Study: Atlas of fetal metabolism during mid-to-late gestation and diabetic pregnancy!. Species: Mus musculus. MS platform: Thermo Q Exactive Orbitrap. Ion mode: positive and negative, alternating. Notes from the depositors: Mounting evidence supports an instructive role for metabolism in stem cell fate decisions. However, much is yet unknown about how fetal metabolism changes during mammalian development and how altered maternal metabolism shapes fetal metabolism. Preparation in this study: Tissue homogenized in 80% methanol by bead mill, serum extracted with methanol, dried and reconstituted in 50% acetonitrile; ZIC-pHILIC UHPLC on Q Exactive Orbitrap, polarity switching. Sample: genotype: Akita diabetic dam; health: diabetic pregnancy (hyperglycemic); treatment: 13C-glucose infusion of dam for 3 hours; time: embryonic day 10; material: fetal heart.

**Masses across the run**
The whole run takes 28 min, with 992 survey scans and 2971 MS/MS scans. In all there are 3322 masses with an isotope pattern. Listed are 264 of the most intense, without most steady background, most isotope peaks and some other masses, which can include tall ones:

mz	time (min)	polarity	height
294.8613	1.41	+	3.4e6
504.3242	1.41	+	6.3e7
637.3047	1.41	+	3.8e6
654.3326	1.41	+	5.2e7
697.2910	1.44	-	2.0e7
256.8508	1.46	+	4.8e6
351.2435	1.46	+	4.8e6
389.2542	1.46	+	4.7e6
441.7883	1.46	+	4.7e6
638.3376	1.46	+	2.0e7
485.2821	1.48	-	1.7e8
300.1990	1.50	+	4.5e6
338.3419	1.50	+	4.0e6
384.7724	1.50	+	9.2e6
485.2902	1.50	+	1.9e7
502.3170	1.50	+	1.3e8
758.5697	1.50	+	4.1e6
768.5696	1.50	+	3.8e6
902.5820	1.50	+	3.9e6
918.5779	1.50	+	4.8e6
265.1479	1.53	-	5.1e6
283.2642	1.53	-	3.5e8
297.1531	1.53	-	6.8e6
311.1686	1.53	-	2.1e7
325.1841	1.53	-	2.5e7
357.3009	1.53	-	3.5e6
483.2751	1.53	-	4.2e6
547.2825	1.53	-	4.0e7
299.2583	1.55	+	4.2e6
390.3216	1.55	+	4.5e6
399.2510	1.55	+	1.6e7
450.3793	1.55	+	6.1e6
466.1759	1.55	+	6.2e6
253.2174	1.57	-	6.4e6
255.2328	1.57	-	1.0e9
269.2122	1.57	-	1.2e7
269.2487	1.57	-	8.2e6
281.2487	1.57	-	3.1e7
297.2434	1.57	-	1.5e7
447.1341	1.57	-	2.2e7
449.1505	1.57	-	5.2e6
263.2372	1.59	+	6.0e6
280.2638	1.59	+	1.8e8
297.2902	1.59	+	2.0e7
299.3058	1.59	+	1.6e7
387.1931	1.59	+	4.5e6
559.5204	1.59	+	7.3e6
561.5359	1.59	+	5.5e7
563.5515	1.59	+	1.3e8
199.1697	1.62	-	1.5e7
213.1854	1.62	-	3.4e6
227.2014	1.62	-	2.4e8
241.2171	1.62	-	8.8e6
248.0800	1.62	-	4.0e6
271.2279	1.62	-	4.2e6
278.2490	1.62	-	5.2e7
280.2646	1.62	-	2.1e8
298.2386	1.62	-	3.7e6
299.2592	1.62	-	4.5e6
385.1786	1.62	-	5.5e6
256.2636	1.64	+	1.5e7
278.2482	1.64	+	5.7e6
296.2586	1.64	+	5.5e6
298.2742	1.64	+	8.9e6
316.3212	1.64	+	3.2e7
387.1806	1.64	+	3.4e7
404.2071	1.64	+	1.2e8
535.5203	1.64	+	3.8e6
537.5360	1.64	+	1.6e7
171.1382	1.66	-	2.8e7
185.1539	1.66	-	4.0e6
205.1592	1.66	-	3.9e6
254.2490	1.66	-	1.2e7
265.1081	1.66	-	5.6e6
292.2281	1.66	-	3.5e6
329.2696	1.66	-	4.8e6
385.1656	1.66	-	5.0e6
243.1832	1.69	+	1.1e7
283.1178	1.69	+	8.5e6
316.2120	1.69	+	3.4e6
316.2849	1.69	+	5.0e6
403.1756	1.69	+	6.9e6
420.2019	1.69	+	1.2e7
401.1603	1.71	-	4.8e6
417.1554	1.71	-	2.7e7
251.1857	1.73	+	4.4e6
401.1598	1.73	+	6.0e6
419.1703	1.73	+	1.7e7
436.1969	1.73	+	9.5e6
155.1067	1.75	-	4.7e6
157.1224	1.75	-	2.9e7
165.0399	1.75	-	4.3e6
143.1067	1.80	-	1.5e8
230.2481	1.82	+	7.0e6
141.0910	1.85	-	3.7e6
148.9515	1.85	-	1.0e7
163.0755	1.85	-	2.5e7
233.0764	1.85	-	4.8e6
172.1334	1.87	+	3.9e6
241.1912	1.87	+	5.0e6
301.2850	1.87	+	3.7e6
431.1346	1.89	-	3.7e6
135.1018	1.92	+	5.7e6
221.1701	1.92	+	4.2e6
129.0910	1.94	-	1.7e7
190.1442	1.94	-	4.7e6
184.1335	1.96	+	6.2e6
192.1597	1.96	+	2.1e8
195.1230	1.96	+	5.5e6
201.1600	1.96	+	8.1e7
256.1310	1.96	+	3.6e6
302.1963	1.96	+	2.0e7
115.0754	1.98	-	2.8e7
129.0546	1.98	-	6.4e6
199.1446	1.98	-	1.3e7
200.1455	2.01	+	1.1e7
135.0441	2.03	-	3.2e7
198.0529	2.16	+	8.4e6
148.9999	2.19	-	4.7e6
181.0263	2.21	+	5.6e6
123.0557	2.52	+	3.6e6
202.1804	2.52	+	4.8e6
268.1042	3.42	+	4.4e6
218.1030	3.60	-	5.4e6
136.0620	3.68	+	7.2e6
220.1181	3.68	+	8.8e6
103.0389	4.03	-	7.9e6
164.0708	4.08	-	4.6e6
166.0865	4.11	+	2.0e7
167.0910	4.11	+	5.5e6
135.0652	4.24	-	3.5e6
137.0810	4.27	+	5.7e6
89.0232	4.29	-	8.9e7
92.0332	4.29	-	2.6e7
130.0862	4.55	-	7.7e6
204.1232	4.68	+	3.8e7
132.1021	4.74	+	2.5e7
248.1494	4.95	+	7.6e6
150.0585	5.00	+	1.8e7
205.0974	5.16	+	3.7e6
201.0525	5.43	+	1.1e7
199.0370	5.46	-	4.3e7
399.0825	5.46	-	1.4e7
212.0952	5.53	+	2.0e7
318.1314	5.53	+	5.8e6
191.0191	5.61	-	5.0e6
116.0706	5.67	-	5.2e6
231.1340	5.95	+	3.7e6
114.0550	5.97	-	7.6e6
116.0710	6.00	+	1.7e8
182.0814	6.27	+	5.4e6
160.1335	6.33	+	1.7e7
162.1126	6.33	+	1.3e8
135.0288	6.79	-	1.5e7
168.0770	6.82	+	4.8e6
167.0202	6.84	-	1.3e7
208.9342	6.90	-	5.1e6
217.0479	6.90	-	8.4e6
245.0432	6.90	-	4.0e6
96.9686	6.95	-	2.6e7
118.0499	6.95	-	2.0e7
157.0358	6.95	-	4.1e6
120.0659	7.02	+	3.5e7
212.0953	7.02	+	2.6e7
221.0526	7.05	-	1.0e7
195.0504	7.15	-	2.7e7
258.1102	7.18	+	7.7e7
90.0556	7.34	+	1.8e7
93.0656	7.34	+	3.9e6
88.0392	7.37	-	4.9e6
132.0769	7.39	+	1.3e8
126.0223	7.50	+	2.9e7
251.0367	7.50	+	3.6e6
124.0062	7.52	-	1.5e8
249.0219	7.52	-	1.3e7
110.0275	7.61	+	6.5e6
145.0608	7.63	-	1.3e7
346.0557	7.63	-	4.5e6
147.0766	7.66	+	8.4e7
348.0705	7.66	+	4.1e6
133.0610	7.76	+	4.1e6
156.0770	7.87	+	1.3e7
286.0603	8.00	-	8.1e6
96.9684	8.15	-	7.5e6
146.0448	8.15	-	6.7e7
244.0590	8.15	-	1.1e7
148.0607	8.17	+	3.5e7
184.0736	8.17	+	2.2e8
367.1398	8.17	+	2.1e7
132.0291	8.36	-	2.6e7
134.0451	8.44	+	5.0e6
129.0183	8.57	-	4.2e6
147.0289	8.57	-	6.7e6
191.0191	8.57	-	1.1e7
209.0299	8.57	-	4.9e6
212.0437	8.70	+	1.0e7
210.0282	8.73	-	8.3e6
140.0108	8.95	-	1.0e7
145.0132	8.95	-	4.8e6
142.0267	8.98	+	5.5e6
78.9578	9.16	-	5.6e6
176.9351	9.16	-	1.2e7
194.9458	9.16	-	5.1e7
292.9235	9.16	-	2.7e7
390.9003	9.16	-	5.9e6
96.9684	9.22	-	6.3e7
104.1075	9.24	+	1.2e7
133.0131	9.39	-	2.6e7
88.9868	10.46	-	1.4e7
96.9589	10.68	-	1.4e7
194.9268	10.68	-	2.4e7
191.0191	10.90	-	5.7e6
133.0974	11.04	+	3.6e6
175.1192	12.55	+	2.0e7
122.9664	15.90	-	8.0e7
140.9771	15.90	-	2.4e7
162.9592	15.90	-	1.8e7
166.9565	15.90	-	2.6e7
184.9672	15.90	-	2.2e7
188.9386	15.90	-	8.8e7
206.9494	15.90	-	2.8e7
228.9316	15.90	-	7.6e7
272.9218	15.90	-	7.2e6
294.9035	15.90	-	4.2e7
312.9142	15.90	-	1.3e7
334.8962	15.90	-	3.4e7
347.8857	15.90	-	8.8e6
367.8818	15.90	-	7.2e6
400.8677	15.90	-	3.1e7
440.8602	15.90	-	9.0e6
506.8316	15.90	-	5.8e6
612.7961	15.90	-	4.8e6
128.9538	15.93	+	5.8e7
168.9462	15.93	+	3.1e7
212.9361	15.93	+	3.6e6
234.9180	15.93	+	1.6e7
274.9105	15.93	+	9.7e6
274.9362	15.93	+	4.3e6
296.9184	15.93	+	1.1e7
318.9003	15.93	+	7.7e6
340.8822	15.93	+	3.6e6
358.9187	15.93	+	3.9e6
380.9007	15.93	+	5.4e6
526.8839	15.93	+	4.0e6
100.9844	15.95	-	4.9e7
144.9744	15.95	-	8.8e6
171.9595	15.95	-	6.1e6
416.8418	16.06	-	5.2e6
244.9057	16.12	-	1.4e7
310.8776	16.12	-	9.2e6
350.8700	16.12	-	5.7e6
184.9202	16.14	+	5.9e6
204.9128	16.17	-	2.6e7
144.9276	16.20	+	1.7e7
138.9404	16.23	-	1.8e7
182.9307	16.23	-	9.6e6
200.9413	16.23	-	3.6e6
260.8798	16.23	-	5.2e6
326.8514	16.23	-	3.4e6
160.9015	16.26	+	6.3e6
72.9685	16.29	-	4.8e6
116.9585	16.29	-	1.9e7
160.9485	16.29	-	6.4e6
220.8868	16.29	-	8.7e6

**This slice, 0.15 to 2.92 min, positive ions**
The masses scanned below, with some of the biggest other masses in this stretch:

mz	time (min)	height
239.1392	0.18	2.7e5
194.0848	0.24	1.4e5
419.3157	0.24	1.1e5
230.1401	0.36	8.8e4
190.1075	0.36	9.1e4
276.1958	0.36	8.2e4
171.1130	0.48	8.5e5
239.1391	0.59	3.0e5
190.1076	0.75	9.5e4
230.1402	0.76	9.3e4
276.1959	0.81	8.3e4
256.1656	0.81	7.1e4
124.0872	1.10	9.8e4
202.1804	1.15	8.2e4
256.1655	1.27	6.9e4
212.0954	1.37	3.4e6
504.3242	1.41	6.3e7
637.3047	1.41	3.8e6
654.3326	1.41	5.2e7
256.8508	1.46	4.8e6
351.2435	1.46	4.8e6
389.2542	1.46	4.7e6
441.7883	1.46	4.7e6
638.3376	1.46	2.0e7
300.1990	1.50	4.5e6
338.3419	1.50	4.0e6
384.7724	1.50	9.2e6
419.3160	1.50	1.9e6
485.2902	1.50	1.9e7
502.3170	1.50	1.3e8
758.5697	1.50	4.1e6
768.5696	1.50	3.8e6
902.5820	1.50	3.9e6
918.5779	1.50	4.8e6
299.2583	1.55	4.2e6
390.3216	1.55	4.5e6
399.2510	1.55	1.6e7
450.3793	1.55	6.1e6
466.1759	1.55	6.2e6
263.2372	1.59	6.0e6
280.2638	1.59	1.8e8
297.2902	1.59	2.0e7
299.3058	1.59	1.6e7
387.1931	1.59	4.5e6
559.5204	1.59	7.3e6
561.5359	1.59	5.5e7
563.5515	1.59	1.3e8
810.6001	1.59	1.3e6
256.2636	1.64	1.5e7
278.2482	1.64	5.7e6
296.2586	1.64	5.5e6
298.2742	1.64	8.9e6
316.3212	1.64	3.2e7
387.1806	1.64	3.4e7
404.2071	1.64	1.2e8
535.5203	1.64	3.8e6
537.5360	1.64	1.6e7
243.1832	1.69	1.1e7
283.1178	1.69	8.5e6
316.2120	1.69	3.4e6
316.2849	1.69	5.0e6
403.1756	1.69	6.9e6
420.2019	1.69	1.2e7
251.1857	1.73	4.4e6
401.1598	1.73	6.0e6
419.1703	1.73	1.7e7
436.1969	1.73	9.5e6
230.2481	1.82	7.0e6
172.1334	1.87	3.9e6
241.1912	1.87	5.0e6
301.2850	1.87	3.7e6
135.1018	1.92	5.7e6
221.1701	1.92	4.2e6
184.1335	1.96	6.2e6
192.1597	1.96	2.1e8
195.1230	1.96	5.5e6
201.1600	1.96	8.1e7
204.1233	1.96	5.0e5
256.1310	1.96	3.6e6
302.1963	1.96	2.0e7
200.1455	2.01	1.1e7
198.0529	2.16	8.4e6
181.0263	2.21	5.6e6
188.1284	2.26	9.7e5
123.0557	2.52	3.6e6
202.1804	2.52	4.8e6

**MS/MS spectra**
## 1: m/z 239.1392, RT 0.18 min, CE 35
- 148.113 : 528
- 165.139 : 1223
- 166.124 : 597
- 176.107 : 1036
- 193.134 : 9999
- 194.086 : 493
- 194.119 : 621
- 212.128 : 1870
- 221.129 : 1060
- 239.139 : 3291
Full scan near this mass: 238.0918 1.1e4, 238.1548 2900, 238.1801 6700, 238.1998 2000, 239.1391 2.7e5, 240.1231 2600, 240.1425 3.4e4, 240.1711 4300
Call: Ion formula C12H19N2O3+; adduct and structure open.
Candidates for C12H18N2O3 [M+H]+, with the chance of each:
- O=C(O)C1C2CNCC(C2)C2CCCC(=O)N21: 4%
- 2-amino-6-(2-formyl-5-methylpyrrol-1-yl)hexanoic acid, Cc1ccc(C=O)n1CCCCC(N)C(=O)O (in silico): 4%
- O=C(O)C1CC2(CN1)CC1(CCCC1)NC2=O: 3%
- not listed: 89%

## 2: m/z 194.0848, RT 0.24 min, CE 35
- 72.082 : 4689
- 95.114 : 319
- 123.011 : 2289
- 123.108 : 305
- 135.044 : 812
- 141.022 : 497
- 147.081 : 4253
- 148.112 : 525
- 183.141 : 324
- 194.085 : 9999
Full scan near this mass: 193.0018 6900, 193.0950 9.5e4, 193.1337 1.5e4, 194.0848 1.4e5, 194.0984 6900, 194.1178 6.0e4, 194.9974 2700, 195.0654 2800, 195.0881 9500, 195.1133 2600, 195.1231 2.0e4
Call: Ion formula C7H16NO3S+; adduct and structure open. Another ion of the same compound would help confirm this.

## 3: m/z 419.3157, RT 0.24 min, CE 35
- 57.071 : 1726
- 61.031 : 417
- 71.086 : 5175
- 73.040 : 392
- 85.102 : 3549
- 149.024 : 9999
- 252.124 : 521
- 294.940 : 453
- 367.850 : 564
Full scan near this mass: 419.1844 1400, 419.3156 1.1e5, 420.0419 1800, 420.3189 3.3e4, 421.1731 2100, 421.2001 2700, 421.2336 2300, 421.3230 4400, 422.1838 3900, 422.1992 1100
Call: Assigned ions: 149.024 C8H5O3+, 71.086 C5H11+. Ion formula C26H43O4+; adduct and structure open. Likely class: Benzene and substituted derivatives.

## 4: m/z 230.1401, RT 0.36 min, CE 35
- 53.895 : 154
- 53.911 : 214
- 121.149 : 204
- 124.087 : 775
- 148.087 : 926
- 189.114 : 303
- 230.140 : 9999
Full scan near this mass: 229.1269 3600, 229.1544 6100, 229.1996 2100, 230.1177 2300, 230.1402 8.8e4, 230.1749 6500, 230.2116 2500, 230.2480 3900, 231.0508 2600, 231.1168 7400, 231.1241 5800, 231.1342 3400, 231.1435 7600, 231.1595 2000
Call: Ion formula C12H16N5+; adduct and structure open.

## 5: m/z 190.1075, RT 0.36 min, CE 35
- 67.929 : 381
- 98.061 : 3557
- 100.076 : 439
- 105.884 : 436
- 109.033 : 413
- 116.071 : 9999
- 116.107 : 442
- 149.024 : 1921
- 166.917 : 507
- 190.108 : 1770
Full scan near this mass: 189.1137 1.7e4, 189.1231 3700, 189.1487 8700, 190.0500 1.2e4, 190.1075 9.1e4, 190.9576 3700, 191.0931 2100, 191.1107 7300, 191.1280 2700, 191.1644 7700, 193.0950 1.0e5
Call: Peaks explained: 116.071 C5H10NO2+, 98.061 C5H8NO+. Ion formula C8H16NO4+; adduct and structure open. Likely class: Carboxylic acids and derivatives.

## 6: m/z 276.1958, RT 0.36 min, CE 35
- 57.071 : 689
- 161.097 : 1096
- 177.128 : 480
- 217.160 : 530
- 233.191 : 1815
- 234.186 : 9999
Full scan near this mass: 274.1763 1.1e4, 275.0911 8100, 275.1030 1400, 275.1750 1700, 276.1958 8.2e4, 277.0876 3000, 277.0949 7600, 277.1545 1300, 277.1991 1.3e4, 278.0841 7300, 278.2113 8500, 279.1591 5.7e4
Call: Assigned ions: 234.186 C15H24NO+, 233.191 C16H25O+, 161.097 C11H13O+. Ion formula C17H26NO2+; adduct and structure open.
Candidates for C17H25NO2 [M+H]+, with the chance of each:
- CC(C)(C)c1cc(C2CC(=O)N2)cc(C(C)(C)C)c1O (in silico): 10%
- 3-(3,5-ditert-butyl-2-hydroxyphenyl)prop-2-enamide, CC(C)(C)c1cc(C=CC(N)=O)c(O)c(C(C)(C)C)c1: 3%
- not listed: 87%

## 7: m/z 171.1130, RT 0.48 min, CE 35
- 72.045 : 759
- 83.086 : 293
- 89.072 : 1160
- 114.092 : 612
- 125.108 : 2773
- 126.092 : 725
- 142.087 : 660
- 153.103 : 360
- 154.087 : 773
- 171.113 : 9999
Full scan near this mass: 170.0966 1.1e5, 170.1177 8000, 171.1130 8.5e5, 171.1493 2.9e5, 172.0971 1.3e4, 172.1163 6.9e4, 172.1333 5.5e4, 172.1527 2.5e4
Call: Ion formula C8H15N2O2+; adduct and structure open.
Candidates for C8H14N2O2 [M+H]+, with the chance of each:
- 1,5-diazecane-2,6-dione, O=C1CCCCNC(=O)CCN1: 10%
- not listed: 90%

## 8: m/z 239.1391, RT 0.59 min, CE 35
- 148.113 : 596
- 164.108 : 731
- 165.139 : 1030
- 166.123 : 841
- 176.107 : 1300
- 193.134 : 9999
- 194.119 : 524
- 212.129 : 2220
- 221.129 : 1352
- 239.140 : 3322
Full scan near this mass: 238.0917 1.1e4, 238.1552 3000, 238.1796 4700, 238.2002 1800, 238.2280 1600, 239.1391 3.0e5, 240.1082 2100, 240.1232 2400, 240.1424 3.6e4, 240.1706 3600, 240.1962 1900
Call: Assigned product ions: 221.129 C12H17N2O2+, 212.129 C11H18NO3+, 193.134 C11H17N2O+. Ion formula C12H19N2O3+; adduct and structure open. Likely class: Carboxylic acids and derivatives.
Candidates for C12H18N2O3 [M+H]+, with the chance of each:
- O=C(O)C1C2CNCC(C2)C2CCCC(=O)N21: 4%
- 2-amino-6-(2-formyl-5-methylpyrrol-1-yl)hexanoic acid, Cc1ccc(C=O)n1CCCCC(N)C(=O)O (in silico): 4%
- O=C(O)C1CC2(CN1)CC1(CCCC1)NC2=O: 3%
- not listed: 89%

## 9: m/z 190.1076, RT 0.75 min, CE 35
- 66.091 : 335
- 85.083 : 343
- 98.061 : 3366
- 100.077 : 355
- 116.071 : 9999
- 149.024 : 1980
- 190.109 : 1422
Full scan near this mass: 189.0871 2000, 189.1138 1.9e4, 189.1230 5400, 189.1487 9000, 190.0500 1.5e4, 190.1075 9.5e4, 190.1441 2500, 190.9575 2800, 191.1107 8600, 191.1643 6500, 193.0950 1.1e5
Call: Assigned product ions: 116.071 C5H10NO2+, 98.061 C5H8NO+. Ion formula C8H16NO4+; adduct and structure open. Likely class: Carboxylic acids and derivatives.

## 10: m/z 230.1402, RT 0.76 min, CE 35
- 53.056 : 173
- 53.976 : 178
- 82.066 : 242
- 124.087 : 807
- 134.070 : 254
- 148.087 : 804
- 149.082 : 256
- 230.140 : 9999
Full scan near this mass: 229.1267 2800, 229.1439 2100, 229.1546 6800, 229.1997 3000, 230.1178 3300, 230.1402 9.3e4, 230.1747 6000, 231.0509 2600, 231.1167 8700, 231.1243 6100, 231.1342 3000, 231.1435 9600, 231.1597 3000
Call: Fragment formulas: 149.082 C7H9N4+, 148.087 C8H10N3+, 124.087 C6H10N3+, 82.066 C5H8N+. Ion formula C12H16N5+; adduct and structure open. Likely class: Diazines.

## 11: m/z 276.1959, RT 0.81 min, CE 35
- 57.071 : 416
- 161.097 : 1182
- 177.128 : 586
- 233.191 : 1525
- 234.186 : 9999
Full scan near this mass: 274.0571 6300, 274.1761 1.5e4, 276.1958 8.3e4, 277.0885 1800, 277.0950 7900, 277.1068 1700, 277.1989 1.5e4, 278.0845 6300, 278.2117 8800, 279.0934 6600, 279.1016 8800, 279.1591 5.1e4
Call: Assigned ions: 234.186 C15H24NO+, 233.191 C16H25O+. Ion formula C17H26NO2+; adduct and structure open.
Candidates for C17H25NO2 [M+H]+, with the chance of each:
- CC(C)(C)c1cc(C2CC(=O)N2)cc(C(C)(C)C)c1O (in silico): 10%
- 3-(3,5-ditert-butyl-2-hydroxyphenyl)prop-2-enamide, CC(C)(C)c1cc(C=CC(N)=O)c(O)c(C(C)(C)C)c1: 3%
- not listed: 87%

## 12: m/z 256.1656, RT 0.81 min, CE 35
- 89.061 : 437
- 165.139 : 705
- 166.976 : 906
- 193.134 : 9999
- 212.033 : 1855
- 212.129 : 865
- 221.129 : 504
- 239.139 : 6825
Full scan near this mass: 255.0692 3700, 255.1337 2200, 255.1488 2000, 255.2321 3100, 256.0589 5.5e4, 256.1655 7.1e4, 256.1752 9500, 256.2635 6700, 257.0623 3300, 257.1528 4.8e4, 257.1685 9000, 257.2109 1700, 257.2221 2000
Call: C12H22N3O3+; most likely C12H18N2O3 as [M+NH4]+. No structure assigned.

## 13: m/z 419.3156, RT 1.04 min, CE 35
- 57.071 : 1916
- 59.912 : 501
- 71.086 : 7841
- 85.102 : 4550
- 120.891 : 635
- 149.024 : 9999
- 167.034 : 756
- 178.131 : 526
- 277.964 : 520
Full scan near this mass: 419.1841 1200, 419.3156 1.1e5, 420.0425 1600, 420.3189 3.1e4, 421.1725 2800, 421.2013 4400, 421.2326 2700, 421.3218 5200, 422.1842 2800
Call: Ion formula C26H43O4+; adduct and structure open. Likely class: Benzene and substituted derivatives.

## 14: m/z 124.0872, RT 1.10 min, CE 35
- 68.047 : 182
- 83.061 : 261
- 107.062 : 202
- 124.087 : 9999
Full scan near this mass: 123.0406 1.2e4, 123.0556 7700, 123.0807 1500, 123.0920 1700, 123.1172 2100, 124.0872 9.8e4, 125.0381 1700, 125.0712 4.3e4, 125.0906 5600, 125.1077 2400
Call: Ion formula C6H10N3+; adduct and structure open.

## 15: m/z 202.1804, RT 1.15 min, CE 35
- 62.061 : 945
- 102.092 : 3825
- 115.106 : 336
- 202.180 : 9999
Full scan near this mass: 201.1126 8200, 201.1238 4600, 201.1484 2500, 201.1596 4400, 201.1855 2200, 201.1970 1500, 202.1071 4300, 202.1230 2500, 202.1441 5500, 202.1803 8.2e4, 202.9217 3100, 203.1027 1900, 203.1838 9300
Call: Ion formula C11H24NO2+; adduct and structure open.
Candidates for C11H23NO2 [M+H]+, with the chance of each:
- 4-Hydroxy-1-(2-hydroxyethyl)-2,2,6,6-tetramethylpiperidine, CC1(C)CC(O)CC(C)(C)N1CCO: 46%
- not listed: 54%

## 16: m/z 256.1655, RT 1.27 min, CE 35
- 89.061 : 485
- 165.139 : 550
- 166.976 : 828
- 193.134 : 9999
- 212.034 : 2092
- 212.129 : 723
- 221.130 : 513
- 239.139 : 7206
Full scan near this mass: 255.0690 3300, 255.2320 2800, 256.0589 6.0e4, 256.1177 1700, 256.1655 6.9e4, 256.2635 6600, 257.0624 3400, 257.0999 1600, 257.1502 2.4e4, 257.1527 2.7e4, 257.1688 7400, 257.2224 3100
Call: Assigned product ions: 239.139 C12H19N2O3+, 193.134 C11H17N2O+. C12H22N3O3+; most likely C12H18N2O3 as [M+NH4]+. No structure assigned.

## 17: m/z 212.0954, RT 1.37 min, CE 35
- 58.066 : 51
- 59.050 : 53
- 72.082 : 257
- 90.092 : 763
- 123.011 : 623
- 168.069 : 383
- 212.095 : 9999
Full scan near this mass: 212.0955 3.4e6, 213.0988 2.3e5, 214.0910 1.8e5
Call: Assigned ions: 168.069 C5H14NO3S+, 123.011 C3H7O3S+, 90.092 C4H12NO+, 72.082 C4H10N+, 59.050 C3H7O+, 58.066 C3H8N+. Ion formula C7H18NO4S+; adduct and structure open. Likely class: Organic sulfonic acids and derivatives.

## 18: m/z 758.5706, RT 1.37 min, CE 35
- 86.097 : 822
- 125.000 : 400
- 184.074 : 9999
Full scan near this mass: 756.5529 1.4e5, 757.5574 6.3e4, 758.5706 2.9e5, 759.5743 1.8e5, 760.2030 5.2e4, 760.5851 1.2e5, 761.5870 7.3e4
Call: Assigned product ions: 184.074 C5H15NO4P+, 125.000 C2H6O4P+, 86.097 C5H12N+. PC 34:2, C42H80NO8P, [M+H]+; phosphatidylcholine by its class-specific fragments.

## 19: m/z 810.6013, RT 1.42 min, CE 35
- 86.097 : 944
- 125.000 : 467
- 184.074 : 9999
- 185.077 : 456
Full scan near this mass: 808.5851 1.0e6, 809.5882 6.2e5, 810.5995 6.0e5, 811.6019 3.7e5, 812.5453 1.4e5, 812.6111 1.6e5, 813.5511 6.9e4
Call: Assigned product ions: 184.074 C5H15NO4P+, 125.000 C2H6O4P+, 86.097 C5H12N+. [M+H]+ of PC 38:4, C46H84NO8P (rule-based lipid annotation).

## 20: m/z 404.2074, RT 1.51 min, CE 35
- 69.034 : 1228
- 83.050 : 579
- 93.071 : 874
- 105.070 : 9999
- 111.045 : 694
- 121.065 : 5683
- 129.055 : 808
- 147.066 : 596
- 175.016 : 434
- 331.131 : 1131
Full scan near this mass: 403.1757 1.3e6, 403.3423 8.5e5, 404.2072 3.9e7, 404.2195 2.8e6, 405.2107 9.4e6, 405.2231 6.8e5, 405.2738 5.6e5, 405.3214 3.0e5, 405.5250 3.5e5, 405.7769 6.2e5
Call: Fragment formulas: 129.055 C6H9O3+, 121.065 C8H9O+, 111.045 C6H7O2+, 105.070 C8H9+, 93.071 C7H9+, 69.034 C4H5O+. C22H30NO6+; most likely C22H26O6 as [M+NH4]+. No structure assigned.
Candidates for C22H26O6 [M+NH4]+, with the chance of each:
- Cc1ccc(C2OC3COC(c4ccc(C)cc4)OC3C(C(O)CO)O2)cc1: 47%
- Cc1ccc(C2OCC(C(O)C(O)C3COC(c4ccc(C)cc4)O3)O2)cc1: 9%
- Cc1ccccc1C1OC2COC(c3ccccc3C)OC2C(C(O)CO)O1: 4%
- Cc1ccc(C2OCC(C3OC(c4ccc(C)cc4)OC3C(O)CO)O2)cc1: 3%
- not listed: 37%

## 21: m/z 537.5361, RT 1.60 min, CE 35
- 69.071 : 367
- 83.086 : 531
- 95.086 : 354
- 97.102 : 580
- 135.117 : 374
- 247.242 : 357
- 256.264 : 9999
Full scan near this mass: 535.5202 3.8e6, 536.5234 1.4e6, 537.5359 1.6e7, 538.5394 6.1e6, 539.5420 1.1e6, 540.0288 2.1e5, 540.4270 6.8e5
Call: Assigned ions: 256.264 C16H34NO+, 97.102 C7H13+, 83.086 C6H11+. Ion formula C34H69N2O2+; adduct and structure open. Likely class: Fatty Acyls.

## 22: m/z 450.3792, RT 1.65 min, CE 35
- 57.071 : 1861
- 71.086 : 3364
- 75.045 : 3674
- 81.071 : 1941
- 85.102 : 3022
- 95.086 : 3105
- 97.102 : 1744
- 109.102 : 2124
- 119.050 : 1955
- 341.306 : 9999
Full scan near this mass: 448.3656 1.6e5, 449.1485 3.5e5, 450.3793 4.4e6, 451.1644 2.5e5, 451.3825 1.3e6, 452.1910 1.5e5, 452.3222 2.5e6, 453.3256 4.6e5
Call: Assigned product ions: 341.306 C21H41O3+, 75.045 C3H7O2+. [M+NH4]+ of C24H48O6; a weak lead is 3-(2,3-Dihydroxypropoxy)-2-hydroxypropyl stearate, CCCCCCCCCCCCCCCCCC(=O)OCC(O)COCC(O)CO or something close to it.

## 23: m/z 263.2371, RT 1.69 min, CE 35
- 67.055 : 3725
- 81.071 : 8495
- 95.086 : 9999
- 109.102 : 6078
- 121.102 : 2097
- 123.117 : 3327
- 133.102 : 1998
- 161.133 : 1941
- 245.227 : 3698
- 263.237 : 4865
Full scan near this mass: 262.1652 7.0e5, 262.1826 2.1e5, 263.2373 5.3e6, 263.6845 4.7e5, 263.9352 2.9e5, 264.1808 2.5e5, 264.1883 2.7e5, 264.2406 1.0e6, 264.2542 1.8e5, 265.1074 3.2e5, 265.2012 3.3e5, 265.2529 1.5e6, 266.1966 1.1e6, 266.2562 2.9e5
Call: Fragments: 245.227 C18H29+, 123.117 C9H15+, 109.102 C8H13+, 95.086 C7H11+, 81.071 C6H9+, 67.055 C5H7+. Ion formula C18H31O+; adduct and structure open. Likely class: Fatty Acyls.

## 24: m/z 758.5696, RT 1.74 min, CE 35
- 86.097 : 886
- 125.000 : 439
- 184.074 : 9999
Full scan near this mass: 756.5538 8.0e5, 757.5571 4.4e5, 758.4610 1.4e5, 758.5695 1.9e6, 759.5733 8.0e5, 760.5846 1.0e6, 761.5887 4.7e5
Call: Peaks explained: 184.074 C5H15NO4P+, 125.000 C2H6O4P+, 86.097 C5H12N+. Lipid: PC 34:2 (C42H80NO8P, [M+H]+).

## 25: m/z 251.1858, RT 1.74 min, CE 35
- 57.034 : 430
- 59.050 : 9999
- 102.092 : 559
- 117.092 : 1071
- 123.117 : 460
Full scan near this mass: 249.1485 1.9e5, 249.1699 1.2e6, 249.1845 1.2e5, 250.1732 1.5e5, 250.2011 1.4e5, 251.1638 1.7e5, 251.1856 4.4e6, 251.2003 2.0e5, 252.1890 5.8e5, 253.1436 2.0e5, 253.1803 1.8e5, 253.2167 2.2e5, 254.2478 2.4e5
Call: Assigned product ions: 123.117 C9H15+, 117.092 C6H13O2+, 59.050 C3H7O+, 57.034 C3H5O+. [M+H]+ of C12H26O5; best candidate, uncertain: Tetrapropylene glycol, CC(O)COC(C)COC(C)COC(C)CO.
Candidates for C12H26O5 [M+H]+, with the chance of each:
- Tetrapropylene glycol, CC(O)COC(C)COC(C)COC(C)CO: 51%
- CC(O)COC(C)COCC(C)OCC(C)O: 6%
- 1-[2-[2-(2-hydroxypropoxy)propoxy]propoxy]propan-2-ol, CC(O)COCC(C)OCC(C)OCC(C)O: 5%
- CC(O)COCC(C)OC(C)COCC(C)O: 5%
- 3-[3-[3-(3-hydroxypropoxy)propoxy]propoxy]propan-1-ol, OCCCOCCCOCCCOCCCO: 5%
- not listed: 28%

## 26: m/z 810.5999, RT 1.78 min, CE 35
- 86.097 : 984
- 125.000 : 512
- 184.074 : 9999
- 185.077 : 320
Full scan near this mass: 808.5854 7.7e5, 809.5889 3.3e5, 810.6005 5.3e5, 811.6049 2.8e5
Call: Assigned product ions: 184.074 C5H15NO4P+, 125.000 C2H6O4P+, 86.097 C5H12N+. Lipid: PC 38:4 (C46H84NO8P, [M+H]+).

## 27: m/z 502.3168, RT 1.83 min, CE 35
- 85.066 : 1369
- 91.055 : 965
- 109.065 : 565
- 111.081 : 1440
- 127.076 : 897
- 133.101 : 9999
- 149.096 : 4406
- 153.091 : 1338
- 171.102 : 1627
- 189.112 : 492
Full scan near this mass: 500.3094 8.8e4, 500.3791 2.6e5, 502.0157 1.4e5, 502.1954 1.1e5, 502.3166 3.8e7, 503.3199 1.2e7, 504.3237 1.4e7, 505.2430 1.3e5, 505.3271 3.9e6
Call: Assigned ions: 149.096 C10H13O+, 133.101 C10H13+. Likely CCCc1ccc(C2OC(C(O)CO)C3OC(c4ccc(CCC)cc4)OC(CCC)C3O2)cc1 (C29H40O6, [M+NH4]+). Likely class: Benzene and substituted derivatives.
Candidates for C29H40O6 [M+NH4]+, with the chance of each:
- CCCc1ccc(C2OC(C(O)CO)C3OC(c4ccc(CCC)cc4)OC(CCC)C3O2)cc1: 80%
- not listed: 20%

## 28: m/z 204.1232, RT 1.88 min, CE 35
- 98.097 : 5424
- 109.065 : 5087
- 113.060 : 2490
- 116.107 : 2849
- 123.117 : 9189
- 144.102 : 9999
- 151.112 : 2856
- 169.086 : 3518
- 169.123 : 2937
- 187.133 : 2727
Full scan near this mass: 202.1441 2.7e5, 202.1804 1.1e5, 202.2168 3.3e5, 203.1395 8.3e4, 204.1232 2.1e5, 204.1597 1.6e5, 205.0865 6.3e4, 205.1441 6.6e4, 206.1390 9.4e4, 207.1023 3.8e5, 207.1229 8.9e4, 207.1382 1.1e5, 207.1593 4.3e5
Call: Fragment formulas: 169.086 C9H13O3+, 144.102 C7H14NO2+, 116.107 C6H14NO+, 113.060 C6H9O2+, 109.065 C7H9O+, 98.097 C6H12N+. Ion formula C9H18NO4+; adduct and structure open.
Candidates for C9H14O4 [M+NH4]+, with the chance of each:
- 1,1-Cyclopentanediacetic acid, O=C(O)CC1(CC(=O)O)CCCC1: 11%
- not listed: 89%

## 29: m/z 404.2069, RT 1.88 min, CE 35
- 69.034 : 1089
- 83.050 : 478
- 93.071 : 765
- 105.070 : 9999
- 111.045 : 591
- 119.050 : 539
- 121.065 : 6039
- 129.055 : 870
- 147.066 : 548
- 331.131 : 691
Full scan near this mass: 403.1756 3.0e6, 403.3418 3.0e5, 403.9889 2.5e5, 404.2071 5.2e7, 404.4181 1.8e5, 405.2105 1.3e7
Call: Assigned product ions: 121.065 C8H9O+, 105.070 C8H9+. C22H30NO6+; most likely C22H26O6 as [M+NH4]+. No structure assigned.
Candidates for C22H26O6 [M+NH4]+, with the chance of each:
- Cc1ccc(C2OC3COC(c4ccc(C)cc4)OC3C(C(O)CO)O2)cc1: 47%
- Cc1ccc(C2OCC(C(O)C(O)C3COC(c4ccc(C)cc4)O3)O2)cc1: 9%
- Cc1ccccc1C1OC2COC(c3ccccc3C)OC2C(C(O)CO)O1: 4%
- Cc1ccc(C2OCC(C3OC(c4ccc(C)cc4)OC3C(O)CO)O2)cc1: 3%
- not listed: 37%

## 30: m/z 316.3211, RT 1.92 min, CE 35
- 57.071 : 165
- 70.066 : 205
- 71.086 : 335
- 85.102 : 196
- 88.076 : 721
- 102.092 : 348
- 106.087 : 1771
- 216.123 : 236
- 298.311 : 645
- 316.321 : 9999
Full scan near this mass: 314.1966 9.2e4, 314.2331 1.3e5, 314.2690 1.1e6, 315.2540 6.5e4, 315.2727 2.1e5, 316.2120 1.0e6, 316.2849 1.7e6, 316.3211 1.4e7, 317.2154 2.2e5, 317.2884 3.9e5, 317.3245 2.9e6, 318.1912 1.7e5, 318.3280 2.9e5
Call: Assigned ions: 298.311 C19H40NO+, 85.102 C6H13+, 71.086 C5H11+, 57.071 C4H9+. Ion formula C19H42NO2+; adduct and structure open.

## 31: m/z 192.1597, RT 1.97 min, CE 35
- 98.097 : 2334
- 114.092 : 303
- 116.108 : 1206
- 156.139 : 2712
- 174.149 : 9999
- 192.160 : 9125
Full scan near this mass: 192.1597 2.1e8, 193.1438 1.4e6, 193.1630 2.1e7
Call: Neutral losses: H2O (water) to 174.149, H4O2 (two waters) to 156.139. Level 2: Triisopropanolamine | C9H21NO3 | [M+H]+ | CC(O)CN(CC(C)O)CC(C)O

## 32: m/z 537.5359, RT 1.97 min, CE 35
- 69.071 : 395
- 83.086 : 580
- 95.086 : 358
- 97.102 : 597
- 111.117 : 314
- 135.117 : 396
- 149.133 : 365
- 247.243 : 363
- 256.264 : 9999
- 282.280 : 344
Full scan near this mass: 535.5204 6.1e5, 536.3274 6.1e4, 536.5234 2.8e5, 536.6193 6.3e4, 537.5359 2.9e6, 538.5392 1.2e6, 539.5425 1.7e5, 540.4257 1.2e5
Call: Fragment formulas: 256.264 C16H34NO+, 97.102 C7H13+. Ion formula C34H69N2O2+; adduct and structure open.

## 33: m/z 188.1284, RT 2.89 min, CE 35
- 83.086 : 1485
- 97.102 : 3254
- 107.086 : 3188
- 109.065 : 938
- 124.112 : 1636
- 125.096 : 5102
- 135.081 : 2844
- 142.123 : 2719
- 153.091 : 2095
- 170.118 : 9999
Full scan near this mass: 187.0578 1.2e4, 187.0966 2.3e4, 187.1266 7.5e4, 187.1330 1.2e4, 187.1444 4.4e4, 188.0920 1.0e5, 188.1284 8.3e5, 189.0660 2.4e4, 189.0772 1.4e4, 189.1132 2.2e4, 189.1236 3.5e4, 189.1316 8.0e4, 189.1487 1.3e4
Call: Neutral losses: H2O to 170.118, H2O + NH3 to 153.091, CH2O2 to 142.123, CH2O2 + H2O to 124.112. Assigned ions: 170.118 C9H16NO2+, 125.096 C8H13O+, 97.102 C7H13+. [M+H]+ of C9H17NO3; best candidate, uncertain: 9-amino-9-oxononanoic acid, NC(=O)CCCCCCCC(=O)O. Likely class: Fatty Acyls.
Candidates for C9H17NO3 [M+H]+, with the chance of each:
- 9-amino-9-oxononanoic acid, NC(=O)CCCCCCCC(=O)O: 52%
- 8-amino-7-oxononanoic acid, CC(N)C(=O)CCCCCC(=O)O: 7%
- 8-amino-2-methyl-8-oxooctanoic acid, CC(CCCCCC(N)=O)C(=O)O: 5%
- not listed: 36%

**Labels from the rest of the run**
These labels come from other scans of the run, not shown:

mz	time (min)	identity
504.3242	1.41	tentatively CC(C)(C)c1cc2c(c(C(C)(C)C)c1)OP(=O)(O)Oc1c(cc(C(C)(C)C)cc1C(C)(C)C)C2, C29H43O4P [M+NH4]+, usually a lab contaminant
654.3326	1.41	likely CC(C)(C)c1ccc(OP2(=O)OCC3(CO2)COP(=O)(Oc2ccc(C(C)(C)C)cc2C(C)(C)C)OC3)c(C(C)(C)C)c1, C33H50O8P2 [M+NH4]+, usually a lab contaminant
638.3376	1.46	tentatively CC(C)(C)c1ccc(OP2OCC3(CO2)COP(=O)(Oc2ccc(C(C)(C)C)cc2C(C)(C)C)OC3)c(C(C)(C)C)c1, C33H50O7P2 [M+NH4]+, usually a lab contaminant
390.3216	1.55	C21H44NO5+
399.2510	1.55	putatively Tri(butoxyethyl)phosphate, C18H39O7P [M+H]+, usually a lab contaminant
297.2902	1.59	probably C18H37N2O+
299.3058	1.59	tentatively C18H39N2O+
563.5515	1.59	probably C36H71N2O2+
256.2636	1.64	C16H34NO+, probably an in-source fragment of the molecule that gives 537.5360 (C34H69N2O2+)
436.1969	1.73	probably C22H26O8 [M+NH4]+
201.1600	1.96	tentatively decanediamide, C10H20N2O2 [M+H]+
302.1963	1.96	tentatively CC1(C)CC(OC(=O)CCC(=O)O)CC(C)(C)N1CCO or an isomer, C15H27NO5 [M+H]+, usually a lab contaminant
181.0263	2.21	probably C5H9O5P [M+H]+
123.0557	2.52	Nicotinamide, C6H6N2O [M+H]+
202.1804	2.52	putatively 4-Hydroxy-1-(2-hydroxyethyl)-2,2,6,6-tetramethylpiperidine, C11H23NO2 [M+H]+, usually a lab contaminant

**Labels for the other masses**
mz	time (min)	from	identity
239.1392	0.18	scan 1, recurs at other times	C12H19N2O3+ (perhaps background, or a peak's tail)
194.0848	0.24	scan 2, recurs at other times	probably C7H16NO3S+ (perhaps background, or a peak's tail)
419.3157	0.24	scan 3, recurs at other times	C26H43O4+ (perhaps background, or a peak's tail)
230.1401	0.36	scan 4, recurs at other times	C12H16N5+ (perhaps background, or a peak's tail)
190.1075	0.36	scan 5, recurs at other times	C8H16NO4+ (perhaps background, or a peak's tail)
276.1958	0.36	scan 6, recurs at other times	C17H26NO2+ (perhaps background, or a peak's tail)
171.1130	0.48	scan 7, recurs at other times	C8H15N2O2+ (perhaps background, or a peak's tail)
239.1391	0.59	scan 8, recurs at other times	C12H19N2O3+ (perhaps background, or a peak's tail)
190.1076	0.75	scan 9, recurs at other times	C8H16NO4+ (perhaps background, or a peak's tail)
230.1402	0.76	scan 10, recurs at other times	C12H16N5+ (perhaps background, or a peak's tail)
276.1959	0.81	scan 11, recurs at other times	C17H26NO2+ (perhaps background, or a peak's tail)
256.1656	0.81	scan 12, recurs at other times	probably C12H18N2O3 [M+NH4]+ (perhaps background, or a peak's tail)
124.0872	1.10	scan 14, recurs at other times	C6H10N3+ (perhaps background, or a peak's tail)
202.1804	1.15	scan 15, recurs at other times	C11H24NO2+ (perhaps background, or a peak's tail)
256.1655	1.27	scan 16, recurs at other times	probably C12H18N2O3 [M+NH4]+ (perhaps background, or a peak's tail)
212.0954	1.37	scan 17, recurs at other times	C7H18NO4S+ (perhaps background, or a peak's tail)
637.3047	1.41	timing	probably [M+H]+ of the molecule that gives 654.3326 (C33H50O8P2), usually a lab contaminant
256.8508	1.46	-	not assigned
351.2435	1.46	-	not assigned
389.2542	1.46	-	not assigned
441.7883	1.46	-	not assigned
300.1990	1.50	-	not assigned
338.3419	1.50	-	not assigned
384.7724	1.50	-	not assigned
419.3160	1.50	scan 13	C26H43O4+
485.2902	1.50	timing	probably [M+H]+ of the molecule that gives 502.3170 (C29H40O6)
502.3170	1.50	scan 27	likely CCCc1ccc(C2OC(C(O)CO)C3OC(c4ccc(CCC)cc4)OC(CCC)C3O2)cc1, C29H40O6 [M+NH4]+
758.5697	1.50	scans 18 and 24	PC 34:2, C42H80NO8P [M+H]+
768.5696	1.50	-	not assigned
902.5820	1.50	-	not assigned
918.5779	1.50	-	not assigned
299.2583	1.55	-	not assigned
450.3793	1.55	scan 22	tentatively 3-(2,3-Dihydroxypropoxy)-2-hydroxypropyl stearate or an isomer, C24H48O6 [M+NH4]+, usually a lab contaminant
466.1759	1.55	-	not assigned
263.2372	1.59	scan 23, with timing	probably [M+H-NH3]+ of the molecule that gives 297.2902 (C18H33NO)
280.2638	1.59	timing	probably [M+H]+ of the molecule that gives 297.2902 (C18H33NO)
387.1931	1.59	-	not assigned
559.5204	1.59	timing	probably [2M+H]+ of the molecule that gives 297.2902 (C18H33NO)
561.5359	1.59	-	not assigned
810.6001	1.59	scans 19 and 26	PC 38:4, C46H84NO8P [M+H]+
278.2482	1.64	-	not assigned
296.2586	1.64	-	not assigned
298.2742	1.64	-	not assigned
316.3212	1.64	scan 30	C19H42NO2+
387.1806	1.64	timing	probably [M+H]+ of the molecule that gives 404.2071 (C22H26O6)
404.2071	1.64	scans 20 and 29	probably C22H26O6 [M+NH4]+
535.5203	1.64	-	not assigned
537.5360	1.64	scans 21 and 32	C34H69N2O2+
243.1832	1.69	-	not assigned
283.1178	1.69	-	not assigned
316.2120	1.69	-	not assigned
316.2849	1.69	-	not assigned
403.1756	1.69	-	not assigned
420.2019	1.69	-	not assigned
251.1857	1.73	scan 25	tentatively Tetrapropylene glycol, C12H26O5 [M+H]+, usually a lab contaminant
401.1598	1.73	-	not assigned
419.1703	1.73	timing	probably [M+H]+ of the molecule that gives 436.1969 (C22H26O8)
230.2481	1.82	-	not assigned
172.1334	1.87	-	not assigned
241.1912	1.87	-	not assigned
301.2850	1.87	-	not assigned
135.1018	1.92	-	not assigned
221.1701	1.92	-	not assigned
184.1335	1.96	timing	probably [M+H-NH3]+ of the molecule that gives 201.1600 (tentatively decanediamide)
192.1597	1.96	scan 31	putatively Triisopropanolamine, C9H21NO3 [M+H]+, usually a lab contaminant
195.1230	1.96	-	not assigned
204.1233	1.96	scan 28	C9H18NO4+
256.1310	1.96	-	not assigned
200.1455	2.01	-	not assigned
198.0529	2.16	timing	probably [M+NH4]+ of the molecule that gives 181.0263 (C5H9O5P)
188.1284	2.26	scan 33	tentatively 9-amino-9-oxononanoic acid, C9H17NO3 [M+H]+

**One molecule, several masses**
- At 1.41 min, 2 masses probably come from one molecule, likely CC(C)(C)c1ccc(OP2(=O)OCC3(CO2)COP(=O)(Oc2ccc(C(C)(C)C)cc2C(C)(C)C)OC3)c(C(C)(C)C)c1 (C33H50O8P2), usually a lab contaminant: 654.3326 [M+NH4]+ and 637.3047 [M+H]+.
- At 1.50 min, 2 masses probably come from one molecule, likely CCCc1ccc(C2OC(C(O)CO)C3OC(c4ccc(CCC)cc4)OC(CCC)C3O2)cc1 (C29H40O6): 502.3170 [M+NH4]+ and 485.2902 [M+H]+.
- At 1.59 min, 4 masses probably come from one molecule, C18H33NO: 297.2902 [M+NH4]+, 280.2638 [M+H]+, 559.5204 [2M+H]+ and 263.2372 [M+H-NH3]+.
- At 1.64 min, 2 masses probably come from one molecule, C22H26O6: 404.2071 [M+NH4]+ and 387.1806 [M+H]+.
- At 1.73 min, 2 masses probably come from one molecule, C22H26O8: 436.1969 [M+NH4]+ and 419.1703 [M+H]+.
- At 1.96 min, 2 masses probably come from one molecule, tentatively decanediamide (C10H20N2O2): 201.1600 [M+H]+ and 184.1335 [M+H-NH3]+.
- At 2.21 min, 2 masses probably come from one molecule, C5H9O5P: 181.0263 [M+H]+ and 198.0529 [M+NH4]+.